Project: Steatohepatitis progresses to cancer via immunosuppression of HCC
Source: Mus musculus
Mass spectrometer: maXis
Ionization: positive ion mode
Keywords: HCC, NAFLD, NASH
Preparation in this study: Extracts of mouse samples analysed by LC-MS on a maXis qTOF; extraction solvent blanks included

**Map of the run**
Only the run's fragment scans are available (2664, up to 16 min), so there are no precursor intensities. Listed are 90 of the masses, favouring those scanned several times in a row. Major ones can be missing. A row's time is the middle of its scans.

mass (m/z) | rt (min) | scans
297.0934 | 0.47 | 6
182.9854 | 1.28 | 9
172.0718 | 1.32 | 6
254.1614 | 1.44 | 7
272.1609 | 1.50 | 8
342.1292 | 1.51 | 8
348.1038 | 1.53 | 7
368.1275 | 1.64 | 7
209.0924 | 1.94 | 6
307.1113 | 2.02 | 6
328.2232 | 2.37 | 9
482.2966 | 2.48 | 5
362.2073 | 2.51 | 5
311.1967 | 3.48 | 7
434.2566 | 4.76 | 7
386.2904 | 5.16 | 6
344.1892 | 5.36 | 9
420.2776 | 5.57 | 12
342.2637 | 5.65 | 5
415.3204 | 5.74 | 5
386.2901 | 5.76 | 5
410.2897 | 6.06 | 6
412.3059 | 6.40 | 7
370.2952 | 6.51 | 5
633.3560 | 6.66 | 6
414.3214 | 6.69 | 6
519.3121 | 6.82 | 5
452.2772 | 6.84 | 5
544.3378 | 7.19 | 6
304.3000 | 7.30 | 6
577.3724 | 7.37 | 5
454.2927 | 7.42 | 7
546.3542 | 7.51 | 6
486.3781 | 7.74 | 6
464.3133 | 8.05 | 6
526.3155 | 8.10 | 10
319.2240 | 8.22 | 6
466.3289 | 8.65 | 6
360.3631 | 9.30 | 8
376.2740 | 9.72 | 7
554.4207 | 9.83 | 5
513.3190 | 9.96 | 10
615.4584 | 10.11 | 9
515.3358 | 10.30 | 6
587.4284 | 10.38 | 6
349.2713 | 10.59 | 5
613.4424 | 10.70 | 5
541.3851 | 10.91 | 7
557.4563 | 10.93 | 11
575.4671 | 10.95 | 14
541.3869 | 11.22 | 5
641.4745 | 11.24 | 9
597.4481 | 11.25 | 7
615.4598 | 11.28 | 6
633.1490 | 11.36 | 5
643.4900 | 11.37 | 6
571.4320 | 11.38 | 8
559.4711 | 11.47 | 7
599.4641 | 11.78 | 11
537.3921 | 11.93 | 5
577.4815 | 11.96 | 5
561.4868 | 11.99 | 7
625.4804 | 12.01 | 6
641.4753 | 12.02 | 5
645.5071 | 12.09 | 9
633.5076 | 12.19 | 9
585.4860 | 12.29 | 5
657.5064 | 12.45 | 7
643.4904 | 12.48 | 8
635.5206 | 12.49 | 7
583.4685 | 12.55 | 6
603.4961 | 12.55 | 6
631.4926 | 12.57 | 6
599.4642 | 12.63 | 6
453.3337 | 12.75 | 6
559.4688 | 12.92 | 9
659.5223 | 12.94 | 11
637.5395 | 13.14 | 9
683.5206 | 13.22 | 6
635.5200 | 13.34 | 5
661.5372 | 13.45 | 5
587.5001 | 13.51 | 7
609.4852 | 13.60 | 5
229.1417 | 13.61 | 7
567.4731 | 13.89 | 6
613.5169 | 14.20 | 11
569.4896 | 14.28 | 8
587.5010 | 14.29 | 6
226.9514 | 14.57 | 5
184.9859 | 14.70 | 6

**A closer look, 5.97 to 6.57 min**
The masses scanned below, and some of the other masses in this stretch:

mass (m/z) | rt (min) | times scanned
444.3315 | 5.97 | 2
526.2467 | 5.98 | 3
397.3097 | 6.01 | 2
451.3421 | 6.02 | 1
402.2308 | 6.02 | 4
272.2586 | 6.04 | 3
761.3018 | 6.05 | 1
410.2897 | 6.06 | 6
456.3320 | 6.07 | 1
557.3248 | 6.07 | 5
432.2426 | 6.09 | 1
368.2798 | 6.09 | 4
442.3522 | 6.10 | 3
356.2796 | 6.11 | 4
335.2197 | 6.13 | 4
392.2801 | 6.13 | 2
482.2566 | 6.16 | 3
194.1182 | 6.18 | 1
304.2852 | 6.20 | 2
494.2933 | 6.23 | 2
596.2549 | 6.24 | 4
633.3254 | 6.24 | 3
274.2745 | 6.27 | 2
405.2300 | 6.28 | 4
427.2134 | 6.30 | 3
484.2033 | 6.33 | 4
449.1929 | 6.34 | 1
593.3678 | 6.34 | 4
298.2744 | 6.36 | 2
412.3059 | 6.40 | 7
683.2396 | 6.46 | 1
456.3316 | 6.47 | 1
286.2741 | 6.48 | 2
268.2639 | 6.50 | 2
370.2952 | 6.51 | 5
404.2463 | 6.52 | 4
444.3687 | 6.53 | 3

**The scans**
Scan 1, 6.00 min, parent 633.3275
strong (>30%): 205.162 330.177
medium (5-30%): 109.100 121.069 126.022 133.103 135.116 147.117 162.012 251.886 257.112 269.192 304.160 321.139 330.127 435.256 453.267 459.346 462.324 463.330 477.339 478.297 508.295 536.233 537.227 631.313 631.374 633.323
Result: Low-mass fragments fit 147.117 C11H15+.

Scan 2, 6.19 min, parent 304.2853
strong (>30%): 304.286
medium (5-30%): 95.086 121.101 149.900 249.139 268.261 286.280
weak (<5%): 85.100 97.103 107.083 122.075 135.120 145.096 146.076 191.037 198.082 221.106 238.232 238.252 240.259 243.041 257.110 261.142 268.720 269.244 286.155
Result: Composition C17H38NO3+; not identified further. This scan alone may not settle the call.

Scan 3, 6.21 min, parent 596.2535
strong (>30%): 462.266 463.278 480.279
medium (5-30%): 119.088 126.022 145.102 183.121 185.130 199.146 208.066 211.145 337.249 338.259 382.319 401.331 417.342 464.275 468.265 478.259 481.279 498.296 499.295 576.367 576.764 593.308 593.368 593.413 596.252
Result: [M+H]+ of C26H45NO10S2; a weak lead is 3-Sulfocholyltaurine, CC(CCC(=O)NCCS(=O)(=O)O)C1CCC2C3C(O)CC4CC(OS(=O)(=O)O)CCC4(C)C3CC(O)C12C or something close to it. Estimated probability 0.51. Class: Steroids and steroid derivatives.
Candidates for C26H45NO10S2 [M+H]+, with the chance of each:
3-Sulfocholyltaurine, CC(CCC(=O)NCCS(=O)(=O)O)C1CCC2C3C(O)CC4CC(OS(=O)(=O)O)CCC4(C)C3CC(O)C12C 32%
CC(CCC(=O)NCCS(=O)(=O)O)C1CCC2C3C(OS(=O)(=O)O)CC4CC(O)CCC4(C)C3CC(O)C12C 7%
CC(CCC(=O)NCCS(=O)(=O)O)C1CCC2C3C(OS(=O)(=O)O)C(O)C4CC(O)CCC4(C)C3CCC12C 3%
not listed 58%
Fragment ions:
596.252 precursor
468.265 C21H42NO8S+
337.249 C24H33O+
199.146 C15H19+
183.121 C11H19S+
145.102 C11H13+
126.022 C2H8NO3S+
119.088 C6H15S+

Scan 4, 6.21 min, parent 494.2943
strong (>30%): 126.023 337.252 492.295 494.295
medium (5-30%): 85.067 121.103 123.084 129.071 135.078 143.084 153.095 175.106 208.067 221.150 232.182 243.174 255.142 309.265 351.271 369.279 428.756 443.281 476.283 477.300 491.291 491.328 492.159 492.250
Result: Tentative composition C27H44NO5S+.

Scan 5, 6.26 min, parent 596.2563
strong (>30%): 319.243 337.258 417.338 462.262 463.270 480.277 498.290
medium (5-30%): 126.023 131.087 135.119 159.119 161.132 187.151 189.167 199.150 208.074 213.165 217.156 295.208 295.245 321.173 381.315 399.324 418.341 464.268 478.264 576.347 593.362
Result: Tentative composition C26H46NO10S2+. Estimated probability 0.84.
Candidates for C26H45NO10S2 [M+H]+, with the chance of each:
3-Sulfocholyltaurine, CC(CCC(=O)NCCS(=O)(=O)O)C1CCC2C3C(O)CC4CC(OS(=O)(=O)O)CCC4(C)C3CC(O)C12C 19%
CC(CCC(=O)NCCS(=O)(=O)O)C1CCC2C3C(OS(=O)(=O)O)CC4CC(O)CCC4(C)C3CC(O)C12C 6%
CC(CCC(=O)NCCS(=O)(=O)O)C1CCC2C3C(OS(=O)(=O)O)C(O)C4CC(O)CCC4(C)C3CCC12C 4%
not listed 71%
Fragment ions:
498.290 C26H44NO6S+ loss of H2O4S
463.270 C23H43O7S+
381.315 C24H45OS+
295.245 C19H35S+
217.156 C15H21O+
208.074 C14H10NO+
189.167 C11H25S+
187.151 C11H23S+
161.132 C12H17+
159.119 C9H19S+
131.087 C7H15S+
126.023 C2H8NO3S+

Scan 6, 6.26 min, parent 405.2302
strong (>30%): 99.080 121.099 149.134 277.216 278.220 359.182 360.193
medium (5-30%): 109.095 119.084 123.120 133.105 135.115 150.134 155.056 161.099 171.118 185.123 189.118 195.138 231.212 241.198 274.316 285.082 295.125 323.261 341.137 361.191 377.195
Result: Low-mass fragments fit 149.134 C11H17+.

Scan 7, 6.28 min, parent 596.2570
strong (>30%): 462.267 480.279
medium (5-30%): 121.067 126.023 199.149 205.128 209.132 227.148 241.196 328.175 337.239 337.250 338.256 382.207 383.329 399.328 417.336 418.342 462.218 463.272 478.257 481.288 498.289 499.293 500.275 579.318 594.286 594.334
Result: Tentative composition C26H46NO10S2+. Estimated probability 0.84.
Candidates for C26H45NO10S2 [M+H]+, with the chance of each:
3-Sulfocholyltaurine, CC(CCC(=O)NCCS(=O)(=O)O)C1CCC2C3C(O)CC4CC(OS(=O)(=O)O)CCC4(C)C3CC(O)C12C 18%
CC(CCC(=O)NCCS(=O)(=O)O)C1CCC2C3C(OS(=O)(=O)O)CC4CC(O)CCC4(C)C3CC(O)C12C 4%
CC(CCC(=O)NCCS(=O)(=O)O)C1CCC2C3C(OS(=O)(=O)O)C(O)C4CC(O)CCC4(C)C3CCC12C 3%
not listed 75%
Fragment ions:
498.289 C26H44NO6S+ loss of H2O4S
338.256 C16H36NO6+
337.250 C24H33O+
227.148 C13H23OS+
209.132 C16H17+
199.149 C15H19+
126.023 C2H8NO3S+
121.067 C5H13OS+

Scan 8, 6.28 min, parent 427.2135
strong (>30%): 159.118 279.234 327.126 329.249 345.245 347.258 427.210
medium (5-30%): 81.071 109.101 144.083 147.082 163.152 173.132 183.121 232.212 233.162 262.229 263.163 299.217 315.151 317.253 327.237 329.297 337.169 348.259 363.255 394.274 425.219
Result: Tentative composition C20H36NaO6S+. This scan alone may not settle the call. Estimated probability 0.70.
Fragment ions:
427.210 precursor
347.258 C20H36NaO3+ loss of SO3
337.169 C15H29O6S+ loss of C5H7Na
327.126 C14H24NaO5S+
299.217 C15H32NaO4+
279.234 C18H31O2+
263.163 C14H24NaO3+
183.121 C11H19S+
159.118 C12H15+
147.082 C10H11O+
109.101 C8H13+
81.071 C6H9+

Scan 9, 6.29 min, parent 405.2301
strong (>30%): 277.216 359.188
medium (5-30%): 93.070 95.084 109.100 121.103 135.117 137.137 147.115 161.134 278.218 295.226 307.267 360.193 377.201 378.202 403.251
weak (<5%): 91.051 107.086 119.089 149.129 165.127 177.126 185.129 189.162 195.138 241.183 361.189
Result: Precursor loses C2H4 to 377.201, C2H6O to 359.188. Low-mass fragments fit 135.117 C10H15+.

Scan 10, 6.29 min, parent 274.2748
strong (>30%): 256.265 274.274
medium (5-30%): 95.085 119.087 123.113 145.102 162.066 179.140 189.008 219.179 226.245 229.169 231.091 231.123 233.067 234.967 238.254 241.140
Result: Tentative composition C16H36NO2+.

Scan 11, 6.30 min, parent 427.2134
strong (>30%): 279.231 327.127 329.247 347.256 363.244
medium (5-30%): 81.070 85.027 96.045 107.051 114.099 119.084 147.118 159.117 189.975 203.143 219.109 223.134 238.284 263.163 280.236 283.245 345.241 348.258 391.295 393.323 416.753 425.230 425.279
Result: Tentative composition C20H36NaO6S+. This scan alone may not settle the call. Estimated probability 0.71.
Fragment ions:
347.256 C20H36NaO3+ loss of SO3
345.241 C20H34NaO3+ loss of H2O3S
329.247 C20H34NaO2+ loss of H2O4S
327.127 C14H24NaO5S+
263.163 C14H24NaO3+
203.143 C14H19O+
159.117 C12H15+
147.118 C11H15+
107.051 C4H11OS+
81.070 C6H9+

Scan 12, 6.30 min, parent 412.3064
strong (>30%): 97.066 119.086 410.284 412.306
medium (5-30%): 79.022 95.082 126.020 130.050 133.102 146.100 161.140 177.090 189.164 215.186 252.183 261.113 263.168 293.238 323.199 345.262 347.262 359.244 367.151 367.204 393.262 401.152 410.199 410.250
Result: Tentative composition C23H42NO5+. This scan alone may not settle the call. Much of the strong signal is not assigned to this ion.

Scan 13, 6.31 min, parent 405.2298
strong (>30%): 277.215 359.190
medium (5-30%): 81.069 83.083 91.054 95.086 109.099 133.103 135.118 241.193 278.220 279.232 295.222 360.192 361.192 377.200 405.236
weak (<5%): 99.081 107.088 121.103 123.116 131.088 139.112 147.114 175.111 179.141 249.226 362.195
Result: Precursor loses C2H6O to 359.190. Low-mass fragments fit 135.118 C10H15+, 95.086 C7H11+, 91.054 C7H7+.

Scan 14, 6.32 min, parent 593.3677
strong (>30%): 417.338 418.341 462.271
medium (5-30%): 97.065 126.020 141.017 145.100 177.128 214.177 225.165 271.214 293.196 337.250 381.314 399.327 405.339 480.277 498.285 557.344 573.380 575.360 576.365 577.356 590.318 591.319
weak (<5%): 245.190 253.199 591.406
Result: Precursor loses H2O to 575.360, C6H8O6 to 417.338.

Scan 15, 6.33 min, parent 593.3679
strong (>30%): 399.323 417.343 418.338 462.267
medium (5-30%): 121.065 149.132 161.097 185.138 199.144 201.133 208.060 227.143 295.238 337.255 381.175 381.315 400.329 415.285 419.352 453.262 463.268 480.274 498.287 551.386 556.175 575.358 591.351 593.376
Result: Tentative formulas, best first: C34H49N4O5+ 0.09. Precursor loses H2O to 575.358.

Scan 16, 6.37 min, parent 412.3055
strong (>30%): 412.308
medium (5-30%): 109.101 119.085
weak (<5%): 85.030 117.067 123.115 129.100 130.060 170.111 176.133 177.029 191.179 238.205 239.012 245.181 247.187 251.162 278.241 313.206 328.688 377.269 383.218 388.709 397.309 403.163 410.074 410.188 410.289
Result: Tentative composition C23H42NO5+. This scan alone may not settle the call.

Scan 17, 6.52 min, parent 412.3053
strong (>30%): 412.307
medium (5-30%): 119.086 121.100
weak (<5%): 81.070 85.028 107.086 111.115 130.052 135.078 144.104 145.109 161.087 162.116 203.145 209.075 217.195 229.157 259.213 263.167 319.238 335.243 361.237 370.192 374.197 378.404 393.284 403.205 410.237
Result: Tentative composition C23H42NO5+. This scan alone may not settle the call. Estimated probability 0.82.
Fragment ions:
412.307 precursor
217.195 C16H25+
203.145 C14H19O+
121.100 C9H13+
119.086 C9H11+
107.086 C8H11+
85.028 C4H5O2+
81.070 C6H9+

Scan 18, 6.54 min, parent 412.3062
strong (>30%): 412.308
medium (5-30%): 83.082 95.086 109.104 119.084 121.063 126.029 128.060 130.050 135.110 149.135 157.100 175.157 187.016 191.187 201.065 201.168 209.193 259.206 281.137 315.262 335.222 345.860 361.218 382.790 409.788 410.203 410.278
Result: Tentative composition C23H42NO5+.

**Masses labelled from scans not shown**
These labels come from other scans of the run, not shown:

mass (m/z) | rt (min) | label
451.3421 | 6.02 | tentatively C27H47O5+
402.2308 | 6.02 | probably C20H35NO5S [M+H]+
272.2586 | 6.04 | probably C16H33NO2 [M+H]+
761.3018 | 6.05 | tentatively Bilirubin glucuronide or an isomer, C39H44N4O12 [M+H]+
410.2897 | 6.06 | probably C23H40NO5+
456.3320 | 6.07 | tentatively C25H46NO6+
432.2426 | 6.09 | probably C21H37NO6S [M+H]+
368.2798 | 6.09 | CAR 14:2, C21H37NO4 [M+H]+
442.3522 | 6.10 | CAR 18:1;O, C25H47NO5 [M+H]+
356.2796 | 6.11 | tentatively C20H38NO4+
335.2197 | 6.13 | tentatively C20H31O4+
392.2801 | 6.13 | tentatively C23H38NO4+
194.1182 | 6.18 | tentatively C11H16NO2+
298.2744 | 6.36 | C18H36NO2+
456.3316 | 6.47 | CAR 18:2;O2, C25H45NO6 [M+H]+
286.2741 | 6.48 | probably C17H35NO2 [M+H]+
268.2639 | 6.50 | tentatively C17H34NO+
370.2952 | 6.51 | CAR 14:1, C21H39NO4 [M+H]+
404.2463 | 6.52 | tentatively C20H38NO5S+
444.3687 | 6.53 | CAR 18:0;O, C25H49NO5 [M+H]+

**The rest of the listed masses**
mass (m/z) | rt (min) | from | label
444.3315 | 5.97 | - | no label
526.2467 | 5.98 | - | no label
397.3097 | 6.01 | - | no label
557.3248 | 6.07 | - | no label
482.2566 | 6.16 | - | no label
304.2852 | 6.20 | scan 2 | probably C17H38NO3+
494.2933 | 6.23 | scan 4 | tentatively C27H44NO5S+
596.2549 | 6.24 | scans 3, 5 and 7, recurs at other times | tentatively 3-Sulfocholyltaurine or an isomer, C26H45NO10S2 [M+H]+ (perhaps background, or a peak's tail)
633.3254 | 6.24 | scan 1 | no label
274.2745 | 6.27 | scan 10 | tentatively C16H36NO2+
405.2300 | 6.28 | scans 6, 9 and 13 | no label
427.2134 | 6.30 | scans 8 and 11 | tentatively C20H36NaO6S+
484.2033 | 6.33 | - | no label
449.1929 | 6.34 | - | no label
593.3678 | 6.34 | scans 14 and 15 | no label
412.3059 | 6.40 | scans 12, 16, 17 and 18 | tentatively C23H42NO5+ (the spectrum may be mixed)
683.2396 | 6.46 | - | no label